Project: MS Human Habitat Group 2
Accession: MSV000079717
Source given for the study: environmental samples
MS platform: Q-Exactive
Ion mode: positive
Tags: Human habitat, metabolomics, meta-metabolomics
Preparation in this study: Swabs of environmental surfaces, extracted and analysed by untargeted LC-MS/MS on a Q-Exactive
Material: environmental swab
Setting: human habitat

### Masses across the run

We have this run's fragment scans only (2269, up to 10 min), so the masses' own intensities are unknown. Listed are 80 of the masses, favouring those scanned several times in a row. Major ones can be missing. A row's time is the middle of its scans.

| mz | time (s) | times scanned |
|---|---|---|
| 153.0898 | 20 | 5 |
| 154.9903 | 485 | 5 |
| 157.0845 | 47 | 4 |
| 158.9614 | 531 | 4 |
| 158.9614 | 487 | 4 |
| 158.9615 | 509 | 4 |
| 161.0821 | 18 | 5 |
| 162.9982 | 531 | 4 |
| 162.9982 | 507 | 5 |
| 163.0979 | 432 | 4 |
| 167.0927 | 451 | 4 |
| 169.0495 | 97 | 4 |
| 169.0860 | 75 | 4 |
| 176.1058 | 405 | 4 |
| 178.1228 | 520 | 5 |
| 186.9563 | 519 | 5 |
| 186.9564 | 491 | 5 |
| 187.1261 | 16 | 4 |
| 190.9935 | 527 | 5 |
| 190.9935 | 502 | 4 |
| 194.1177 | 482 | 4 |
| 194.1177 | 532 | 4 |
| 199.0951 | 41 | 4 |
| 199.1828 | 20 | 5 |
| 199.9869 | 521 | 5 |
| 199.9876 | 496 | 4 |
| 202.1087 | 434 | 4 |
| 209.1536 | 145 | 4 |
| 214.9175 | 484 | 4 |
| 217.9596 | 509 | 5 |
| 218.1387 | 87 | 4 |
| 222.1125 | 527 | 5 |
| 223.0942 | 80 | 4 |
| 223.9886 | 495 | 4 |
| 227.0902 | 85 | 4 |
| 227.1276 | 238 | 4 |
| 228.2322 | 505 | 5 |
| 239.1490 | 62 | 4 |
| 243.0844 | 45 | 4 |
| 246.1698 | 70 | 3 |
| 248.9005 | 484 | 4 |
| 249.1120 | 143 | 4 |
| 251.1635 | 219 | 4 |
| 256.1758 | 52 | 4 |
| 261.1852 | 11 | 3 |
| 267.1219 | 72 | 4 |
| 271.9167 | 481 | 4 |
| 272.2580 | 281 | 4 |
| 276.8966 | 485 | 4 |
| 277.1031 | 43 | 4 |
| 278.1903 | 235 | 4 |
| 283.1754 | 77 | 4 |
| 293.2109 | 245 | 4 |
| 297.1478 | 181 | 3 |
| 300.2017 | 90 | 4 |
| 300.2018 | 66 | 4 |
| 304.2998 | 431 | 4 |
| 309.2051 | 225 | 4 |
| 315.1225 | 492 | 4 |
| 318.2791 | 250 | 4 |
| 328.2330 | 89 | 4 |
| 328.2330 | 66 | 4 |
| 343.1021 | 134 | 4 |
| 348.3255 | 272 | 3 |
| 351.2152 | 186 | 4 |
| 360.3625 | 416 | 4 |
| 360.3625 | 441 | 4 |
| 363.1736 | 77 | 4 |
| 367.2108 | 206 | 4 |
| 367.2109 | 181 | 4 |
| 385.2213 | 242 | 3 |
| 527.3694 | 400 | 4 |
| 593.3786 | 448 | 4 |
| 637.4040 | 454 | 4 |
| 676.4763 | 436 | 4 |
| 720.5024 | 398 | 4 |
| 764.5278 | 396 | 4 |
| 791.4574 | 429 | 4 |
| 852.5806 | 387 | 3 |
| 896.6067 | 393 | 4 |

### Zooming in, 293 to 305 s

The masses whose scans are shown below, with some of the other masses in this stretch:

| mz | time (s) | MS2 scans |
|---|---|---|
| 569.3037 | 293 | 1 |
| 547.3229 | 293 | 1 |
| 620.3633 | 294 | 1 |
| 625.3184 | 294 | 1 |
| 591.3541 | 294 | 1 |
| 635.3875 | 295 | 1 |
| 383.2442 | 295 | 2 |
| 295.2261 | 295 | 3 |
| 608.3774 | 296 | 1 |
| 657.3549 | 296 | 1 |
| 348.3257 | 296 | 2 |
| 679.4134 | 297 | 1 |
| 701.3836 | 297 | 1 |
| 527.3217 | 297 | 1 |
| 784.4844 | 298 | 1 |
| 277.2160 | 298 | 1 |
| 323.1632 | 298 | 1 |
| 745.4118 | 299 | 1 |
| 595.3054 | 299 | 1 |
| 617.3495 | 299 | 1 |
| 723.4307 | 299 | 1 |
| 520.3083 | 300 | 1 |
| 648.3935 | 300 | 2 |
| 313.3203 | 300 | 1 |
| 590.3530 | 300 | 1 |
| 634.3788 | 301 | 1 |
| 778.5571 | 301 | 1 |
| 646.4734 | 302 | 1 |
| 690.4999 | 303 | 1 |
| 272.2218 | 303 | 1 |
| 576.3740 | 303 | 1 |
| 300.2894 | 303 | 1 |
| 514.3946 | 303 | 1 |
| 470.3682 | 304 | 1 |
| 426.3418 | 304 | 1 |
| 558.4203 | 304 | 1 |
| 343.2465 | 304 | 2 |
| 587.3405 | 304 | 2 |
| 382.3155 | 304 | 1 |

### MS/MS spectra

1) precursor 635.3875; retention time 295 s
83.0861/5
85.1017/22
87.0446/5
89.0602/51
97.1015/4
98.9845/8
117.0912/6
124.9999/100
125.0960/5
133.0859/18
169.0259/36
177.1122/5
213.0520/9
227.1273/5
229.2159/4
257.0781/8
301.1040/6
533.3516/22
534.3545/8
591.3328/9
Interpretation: Fragments with one fitting formula: 117.0912 C6H13O2+, 89.0602 C4H9O2+, 85.1017 C6H13+, 83.0861 C6H11+. No formula scored well. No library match.

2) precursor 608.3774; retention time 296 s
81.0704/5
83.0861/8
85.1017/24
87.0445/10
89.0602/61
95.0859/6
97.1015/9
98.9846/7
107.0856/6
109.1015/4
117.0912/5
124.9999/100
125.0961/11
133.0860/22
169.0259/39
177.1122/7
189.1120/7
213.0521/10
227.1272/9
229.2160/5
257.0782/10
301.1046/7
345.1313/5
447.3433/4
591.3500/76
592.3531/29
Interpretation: Ion C26H59NO12P+, likely [M+NH4]+ of C26H55O12P; structure open.
Annotated peaks: 591.3500 = C26H56O12P+ loss of NH3 | 301.1046 = C10H22O8P+ | 257.0782 = C8H18O7P+ | 229.2160 = C14H29O2+ | 227.1272 = C12H19O4+ | 213.0521 = C6H14O6P+ | 189.1120 = C9H17O4+ | 177.1122 = C8H17O4+ | 169.0259 = C4H10O5P+ | 125.0961 = C8H13O+ | 124.9999 = C2H6O4P+ | 117.0912 = C6H13O2+ | 109.1015 = C8H13+ | 107.0856 = C8H11+ | 98.9846 = H4O4P+ | 97.1015 = C7H13+ | 95.0859 = C7H11+ | 89.0602 = C4H9O2+ | 87.0445 = C4H7O2+ | 85.1017 = C6H13+ | 83.0861 = C6H11+ | 81.0704 = C6H9+
Structure candidates for C26H55O12P [M+NH4]+, most likely first: CCCCCCCCCCOCCOCCOCCOCCOCCOCCOCCOCCOP(=O)(O)O (in silico): 13% | other: 87%

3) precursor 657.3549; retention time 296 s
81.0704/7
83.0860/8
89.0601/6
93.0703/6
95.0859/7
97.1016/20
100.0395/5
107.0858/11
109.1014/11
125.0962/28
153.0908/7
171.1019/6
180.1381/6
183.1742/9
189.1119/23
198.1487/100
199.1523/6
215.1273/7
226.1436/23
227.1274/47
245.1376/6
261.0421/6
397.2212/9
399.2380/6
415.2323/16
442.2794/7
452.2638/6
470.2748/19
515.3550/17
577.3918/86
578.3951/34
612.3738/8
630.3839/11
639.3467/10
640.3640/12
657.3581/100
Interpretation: Neutral losses: H2O to 639.3467, HPO3 to 577.3918. Fragments with one fitting formula: 171.1019 C9H15O3+, 109.1014 C8H13+, 107.0858 C8H11+, 100.0395 C4H6NO2+, 97.1016 C7H13+, 95.0859 C7H11+, 93.0703 C7H9+, 89.0601 C4H9O2+, 83.0860 C6H11+, 81.0704 C6H9+. No formula scored well. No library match.

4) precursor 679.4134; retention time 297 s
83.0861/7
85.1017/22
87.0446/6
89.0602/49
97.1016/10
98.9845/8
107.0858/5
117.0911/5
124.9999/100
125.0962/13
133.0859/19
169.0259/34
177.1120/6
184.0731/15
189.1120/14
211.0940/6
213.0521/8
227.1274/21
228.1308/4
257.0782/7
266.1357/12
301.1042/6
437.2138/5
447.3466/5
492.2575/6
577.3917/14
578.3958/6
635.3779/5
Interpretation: Fragments with one fitting formula: 117.0911 C6H13O2+, 97.1016 C7H13+, 89.0602 C4H9O2+, 87.0446 C4H7O2+, 85.1017 C6H13+, 83.0861 C6H11+. No formula scored well. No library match.

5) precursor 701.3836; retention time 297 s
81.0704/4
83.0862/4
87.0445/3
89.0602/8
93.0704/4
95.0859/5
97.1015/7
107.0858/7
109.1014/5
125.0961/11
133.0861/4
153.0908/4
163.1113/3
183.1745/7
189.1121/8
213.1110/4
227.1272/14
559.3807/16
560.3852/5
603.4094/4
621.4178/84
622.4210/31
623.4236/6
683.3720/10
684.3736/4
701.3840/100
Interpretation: Neutral losses: H2O to 683.3720, HPO3 to 621.4178. Fragments with one fitting formula: 109.1014 C8H13+, 107.0858 C8H11+, 97.1015 C7H13+, 95.0859 C7H11+, 89.0602 C4H9O2+, 81.0704 C6H9+. Tentative formulas, best first: C39H58O9P+ 0.31. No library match.

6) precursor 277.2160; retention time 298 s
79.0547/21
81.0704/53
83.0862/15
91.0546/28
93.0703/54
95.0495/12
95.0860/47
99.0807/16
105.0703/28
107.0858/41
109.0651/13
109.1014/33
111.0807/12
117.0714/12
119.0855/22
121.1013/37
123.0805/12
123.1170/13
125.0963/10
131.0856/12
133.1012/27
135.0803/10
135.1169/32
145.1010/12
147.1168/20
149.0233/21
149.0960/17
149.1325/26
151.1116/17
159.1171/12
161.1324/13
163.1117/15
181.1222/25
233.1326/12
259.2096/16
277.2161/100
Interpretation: Ion formula C18H29O2+; adduct and structure open.
Annotated peaks: 277.2161 = C18H29O2+ (precursor) | 181.1222 = C11H17O2+ loss of C7H12 | 163.1117 = C11H15O+ | 161.1324 = C12H17+ | 159.1171 = C12H15+ | 151.1116 = C10H15O+ | 149.1325 = C11H17+ | 149.0960 = C10H13O+ | 147.1168 = C11H15+ | 145.1010 = C11H13+ | 135.1169 = C10H15+ | 135.0803 = C9H11O+ | 131.0856 = C10H11+ | 125.0963 = C8H13O+ | 123.1170 = C9H15+ | 123.0805 = C8H11O+ | 121.1013 = C9H13+ | 119.0855 = C9H11+ | 111.0807 = C7H11O+ | 109.1014 = C8H13+ | 109.0651 = C7H9O+ | 107.0858 = C8H11+ | 105.0703 = C8H9+ | 99.0807 = C6H11O+ | 95.0860 = C7H11+ | 95.0495 = C6H7O+ | 93.0703 = C7H9+ | 91.0546 = C7H7+ | 83.0862 = C6H11+ | 81.0704 = C6H9+ | 79.0547 = C6H7+

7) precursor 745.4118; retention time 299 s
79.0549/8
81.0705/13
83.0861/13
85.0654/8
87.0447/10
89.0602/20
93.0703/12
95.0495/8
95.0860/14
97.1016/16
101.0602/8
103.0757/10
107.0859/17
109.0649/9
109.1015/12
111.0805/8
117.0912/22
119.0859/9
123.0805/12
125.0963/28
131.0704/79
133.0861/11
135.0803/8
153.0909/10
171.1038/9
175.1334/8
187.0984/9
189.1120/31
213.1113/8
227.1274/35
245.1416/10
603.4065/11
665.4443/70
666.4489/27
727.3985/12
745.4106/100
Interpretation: Neutral losses: HPO3 to 665.4443. Fragments with one fitting formula: 125.0963 C8H13O+, 119.0859 C9H11+, 117.0912 C6H13O2+, 109.1015 C8H13+, 107.0859 C8H11+, 103.0757 C5H11O2+, 101.0602 C5H9O2+, 97.1016 C7H13+, 95.0860 C7H11+, 95.0495 C6H7O+, 93.0703 C7H9+, 89.0602 C4H9O2+, 87.0447 C4H7O2+, 85.0654 C5H9O+, 83.0861 C6H11+, 81.0705 C6H9+, 79.0549 C6H7+. Tentative formulas, best first: C41H61O12+ 0.47. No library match.

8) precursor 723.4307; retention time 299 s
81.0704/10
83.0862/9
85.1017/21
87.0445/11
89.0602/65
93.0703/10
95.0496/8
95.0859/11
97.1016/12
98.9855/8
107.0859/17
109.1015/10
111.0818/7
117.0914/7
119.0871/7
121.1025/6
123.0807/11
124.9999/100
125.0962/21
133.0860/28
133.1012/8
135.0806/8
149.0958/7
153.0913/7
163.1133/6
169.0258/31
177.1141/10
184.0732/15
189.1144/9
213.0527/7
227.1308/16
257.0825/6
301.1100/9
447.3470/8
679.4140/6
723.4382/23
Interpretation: Fragments with one fitting formula: 123.0807 C8H11O+, 117.0914 C6H13O2+, 109.1015 C8H13+, 107.0859 C8H11+, 97.1016 C7H13+, 95.0859 C7H11+, 95.0496 C6H7O+, 93.0703 C7H9+, 89.0602 C4H9O2+, 87.0445 C4H7O2+, 85.1017 C6H13+, 83.0862 C6H11+, 81.0704 C6H9+. No formula scored well. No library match.

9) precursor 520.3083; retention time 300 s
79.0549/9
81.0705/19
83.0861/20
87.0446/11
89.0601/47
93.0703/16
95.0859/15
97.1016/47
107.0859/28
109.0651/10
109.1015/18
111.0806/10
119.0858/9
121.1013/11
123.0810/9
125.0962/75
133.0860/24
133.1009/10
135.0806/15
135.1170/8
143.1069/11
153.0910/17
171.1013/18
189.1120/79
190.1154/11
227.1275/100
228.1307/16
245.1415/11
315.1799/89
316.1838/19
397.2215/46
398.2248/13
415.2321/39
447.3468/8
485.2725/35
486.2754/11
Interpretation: Best ion formula, uncertain: C25H46NO10+.
Annotated peaks: 415.2321 = C21H35O8+ | 315.1799 = C16H27O6+ | 245.1415 = C15H19NO2+• | 227.1275 = C12H19O4+ | 189.1120 = C9H17O4+ | 171.1013 = C9H15O3+ | 153.0910 = C9H13O2+ | 143.1069 = C8H15O2+ | 135.1170 = C10H15+ | 135.0806 = C9H11O+ | 125.0962 = C8H13O+ | 123.0810 = C8H11O+ | 121.1013 = C9H13+ | 119.0858 = C9H11+ | 111.0806 = C7H11O+ | 109.1015 = C8H13+ | 109.0651 = C7H9O+ | 107.0859 = C8H11+ | 97.1016 = C7H13+ | 95.0859 = C7H11+ | 93.0703 = C7H9+ | 89.0601 = C4H9O2+ | 87.0446 = C4H7O2+ | 83.0861 = C6H11+ | 81.0705 = C6H9+ | 79.0549 = C6H7+

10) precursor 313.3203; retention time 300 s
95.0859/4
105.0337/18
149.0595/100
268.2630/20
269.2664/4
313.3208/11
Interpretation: Best ion formula, uncertain: C19H41N2O+. Much of the strong signal is not assigned to this ion.

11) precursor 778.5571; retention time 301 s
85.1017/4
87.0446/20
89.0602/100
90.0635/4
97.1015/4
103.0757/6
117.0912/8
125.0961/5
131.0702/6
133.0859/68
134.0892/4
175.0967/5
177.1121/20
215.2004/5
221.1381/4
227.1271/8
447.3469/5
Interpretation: Fragments with one fitting formula: 117.0912 C6H13O2+, 103.0757 C5H11O2+, 89.0602 C4H9O2+, 87.0446 C4H7O2+. No formula scored well. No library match.

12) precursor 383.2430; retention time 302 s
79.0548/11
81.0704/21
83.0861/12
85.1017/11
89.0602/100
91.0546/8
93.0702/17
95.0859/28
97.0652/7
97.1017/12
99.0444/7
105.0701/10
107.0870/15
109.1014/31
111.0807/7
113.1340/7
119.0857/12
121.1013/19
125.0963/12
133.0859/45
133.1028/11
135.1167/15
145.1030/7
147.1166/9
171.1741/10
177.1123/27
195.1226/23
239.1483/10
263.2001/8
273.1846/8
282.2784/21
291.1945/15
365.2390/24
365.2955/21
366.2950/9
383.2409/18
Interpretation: Ion C21H35O6+, likely [M+H]+ of C21H34O6; structure open.
Annotated peaks: 383.2409 = C21H35O6+ (precursor) | 291.1945 = C18H27O3+ loss of C3H8O3 | 273.1846 = C18H25O2+ | 263.2001 = C17H27O2+ | 239.1483 = C10H23O6+ | 195.1226 = C8H19O5+ | 171.1741 = C11H23O+ | 147.1166 = C11H15+ | 135.1167 = C10H15+ | 125.0963 = C8H13O+ | 121.1013 = C9H13+ | 119.0857 = C9H11+ | 111.0807 = C7H11O+ | 109.1014 = C8H13+ | 105.0701 = C8H9+ | 99.0444 = C5H7O2+ | 97.1017 = C7H13+ | 97.0652 = C6H9O+ | 95.0859 = C7H11+ | 93.0702 = C7H9+ | 91.0546 = C7H7+ | 85.1017 = C6H13+ | 83.0861 = C6H11+ | 81.0704 = C6H9+ | 79.0548 = C6H7+

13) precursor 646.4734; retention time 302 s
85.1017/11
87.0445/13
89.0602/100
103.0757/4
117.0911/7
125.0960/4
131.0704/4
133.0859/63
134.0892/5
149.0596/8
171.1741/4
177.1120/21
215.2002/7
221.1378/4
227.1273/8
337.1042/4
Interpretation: [M+NH4]+ of C31H64O12; a weak lead is CCCCCCCCCOCCOCCOCCOCCOCCOCCOCCOCCOCCOCCOCCO or something close to it.
Annotated peaks: 227.1273 = C12H19O4+ | 221.1378 = C10H21O5+ | 215.2002 = C13H27O2+ | 177.1120 = C8H17O4+ | 171.1741 = C11H23O+ | 149.0596 = C9H9O2+ | 131.0704 = C6H11O3+ | 125.0960 = C8H13O+ | 117.0911 = C6H13O2+ | 103.0757 = C5H11O2+ | 89.0602 = C4H9O2+ | 87.0445 = C4H7O2+ | 85.1017 = C6H13+
Structure candidates for C31H64O12 [M+NH4]+, most likely first: CCCCCCCCCOCCOCCOCCOCCOCCOCCOCCOCCOCCOCCOCCO: 36% | other: 64%

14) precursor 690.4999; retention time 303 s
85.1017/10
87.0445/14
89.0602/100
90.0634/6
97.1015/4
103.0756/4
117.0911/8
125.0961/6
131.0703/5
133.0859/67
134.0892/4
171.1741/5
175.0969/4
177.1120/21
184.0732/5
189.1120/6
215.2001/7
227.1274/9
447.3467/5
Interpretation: Ion C33H72NO13+, likely [M+NH4]+ of C33H68O13; structure open. This scan alone may not settle the call.
Annotated peaks: 227.1274 = C12H19O4+ | 215.2001 = C13H27O2+ | 189.1120 = C9H17O4+ | 177.1120 = C8H17O4+ | 175.0969 = C8H15O4+ | 171.1741 = C11H23O+ | 131.0703 = C6H11O3+ | 125.0961 = C8H13O+ | 117.0911 = C6H13O2+ | 103.0756 = C5H11O2+ | 97.1015 = C7H13+ | 89.0602 = C4H9O2+ | 87.0445 = C4H7O2+ | 85.1017 = C6H13+
Structure candidates for C33H68O13 [M+NH4]+, most likely first: CCCCCCCCCOCCOCCOCCOCCOCCOCCOCCOCCOCCOCCOCCOCCO: 43% | other: 57%

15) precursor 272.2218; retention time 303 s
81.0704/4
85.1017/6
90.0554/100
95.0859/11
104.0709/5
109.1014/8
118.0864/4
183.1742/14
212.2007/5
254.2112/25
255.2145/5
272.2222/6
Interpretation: [M+H]+ of C15H29NO3; a weak lead is 3-(dodecanoylamino)propanoic acid, CCCCCCCCCCCC(=O)NCCC(=O)O or something close to it.
Annotated peaks: 272.2222 = C15H30NO3+ (precursor) | 254.2112 = C15H28NO2+ loss of H2O | 212.2007 = C13H26NO+ loss of C2H4O2 | 183.1742 = C12H23O+ loss of C3H7NO2 | 118.0864 = C5H12NO2+ | 109.1014 = C8H13+ | 104.0709 = C4H10NO2+ | 95.0859 = C7H11+ | 90.0554 = C3H8NO2+ | 85.1017 = C6H13+ | 81.0704 = C6H9+

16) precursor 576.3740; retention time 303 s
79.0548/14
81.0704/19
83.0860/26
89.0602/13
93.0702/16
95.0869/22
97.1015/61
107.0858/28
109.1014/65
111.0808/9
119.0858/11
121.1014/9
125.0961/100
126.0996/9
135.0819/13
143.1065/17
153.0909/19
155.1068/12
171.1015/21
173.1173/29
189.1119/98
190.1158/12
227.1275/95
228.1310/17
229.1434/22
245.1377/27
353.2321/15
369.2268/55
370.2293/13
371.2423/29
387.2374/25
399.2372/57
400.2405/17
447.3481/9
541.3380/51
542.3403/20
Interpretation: Best ion formula, uncertain: C29H54NO10+.
Annotated peaks: 541.3380 = C29H49O9+ loss of H2O + NH3 | 447.3481 = C28H47O4+ | 399.2372 = C21H35O7+ | 387.2374 = C20H35O7+ | 371.2423 = C20H35O6+ | 369.2268 = C20H33O6+ | 353.2321 = C20H33O5+ | 245.1377 = C12H21O5+ | 229.1434 = C12H21O4+ | 227.1275 = C12H19O4+ | 189.1119 = C9H17O4+ | 173.1173 = C9H17O3+ | 171.1015 = C9H15O3+ | 155.1068 = C9H15O2+ | 153.0909 = C9H13O2+ | 143.1065 = C8H15O2+ | 125.0961 = C8H13O+ | 121.1014 = C9H13+ | 119.0858 = C9H11+ | 111.0808 = C7H11O+ | 109.1014 = C8H13+ | 107.0858 = C8H11+ | 97.1015 = C7H13+ | 93.0702 = C7H9+ | 89.0602 = C4H9O2+ | 83.0860 = C6H11+ | 81.0704 = C6H9+ | 79.0548 = C6H7+

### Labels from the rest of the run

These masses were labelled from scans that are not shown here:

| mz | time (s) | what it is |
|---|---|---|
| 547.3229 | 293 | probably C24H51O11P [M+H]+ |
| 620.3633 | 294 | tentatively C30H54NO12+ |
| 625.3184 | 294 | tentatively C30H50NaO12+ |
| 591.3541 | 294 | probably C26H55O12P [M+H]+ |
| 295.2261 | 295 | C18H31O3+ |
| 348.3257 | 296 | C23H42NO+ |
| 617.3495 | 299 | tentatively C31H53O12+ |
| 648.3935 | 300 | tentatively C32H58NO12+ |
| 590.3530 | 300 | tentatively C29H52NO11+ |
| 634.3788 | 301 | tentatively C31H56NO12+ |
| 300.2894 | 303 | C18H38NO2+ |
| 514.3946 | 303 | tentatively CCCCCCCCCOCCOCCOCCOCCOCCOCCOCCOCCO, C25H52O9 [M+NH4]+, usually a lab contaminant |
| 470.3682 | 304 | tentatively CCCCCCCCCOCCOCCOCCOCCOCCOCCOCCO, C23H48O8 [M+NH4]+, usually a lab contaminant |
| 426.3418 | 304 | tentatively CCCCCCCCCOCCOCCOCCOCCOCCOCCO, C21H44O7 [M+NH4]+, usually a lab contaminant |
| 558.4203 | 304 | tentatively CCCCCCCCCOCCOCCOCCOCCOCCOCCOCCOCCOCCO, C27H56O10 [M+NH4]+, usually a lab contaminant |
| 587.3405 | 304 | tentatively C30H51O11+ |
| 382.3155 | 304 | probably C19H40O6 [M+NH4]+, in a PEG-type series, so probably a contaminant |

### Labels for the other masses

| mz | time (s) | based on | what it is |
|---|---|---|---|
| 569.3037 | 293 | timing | probably [M+Na]+ of the molecule that gives 547.3229 (C24H51O11P) |
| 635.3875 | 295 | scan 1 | unknown |
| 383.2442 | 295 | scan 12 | probably C21H34O6 [M+H]+ |
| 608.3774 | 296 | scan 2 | probably C26H55O12P [M+NH4]+, in a PEG-type series, so probably a contaminant |
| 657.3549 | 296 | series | likely an ethoxylated polymer, one of a series 44.026 Da apart in neutral mass |
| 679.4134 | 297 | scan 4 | unknown |
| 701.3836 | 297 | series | likely an ethoxylated polymer, one of a series 44.026 Da apart in neutral mass |
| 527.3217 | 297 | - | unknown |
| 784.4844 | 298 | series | likely an ethoxylated polymer, one of a series 44.026 Da apart in neutral mass |
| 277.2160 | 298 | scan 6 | C18H29O2+ |
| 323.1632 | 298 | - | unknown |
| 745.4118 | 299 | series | likely an ethoxylated polymer, one of a series 44.026 Da apart in neutral mass |
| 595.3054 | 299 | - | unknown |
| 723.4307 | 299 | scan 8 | unknown |
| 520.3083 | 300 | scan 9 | tentatively C25H46NO10+ |
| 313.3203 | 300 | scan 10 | tentatively C19H41N2O+ (the spectrum may be mixed) |
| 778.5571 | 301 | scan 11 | unknown |
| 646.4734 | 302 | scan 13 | tentatively CCCCCCCCCOCCOCCOCCOCCOCCOCCOCCOCCOCCOCCOCCO or an isomer, C31H64O12 [M+NH4]+, usually a lab contaminant |
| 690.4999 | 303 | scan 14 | probably C33H68O13 [M+NH4]+, in a PEG-type series, so probably a contaminant |
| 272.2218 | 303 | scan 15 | tentatively 3-(dodecanoylamino)propanoic acid or an isomer, C15H29NO3 [M+H]+ |
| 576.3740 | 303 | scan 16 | tentatively C29H54NO10+ |
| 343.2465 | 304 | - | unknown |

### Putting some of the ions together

- At 293 s, 2 masses probably come from one molecule, C24H51O11P: 547.3229 [M+H]+ and 569.3037 [M+Na]+.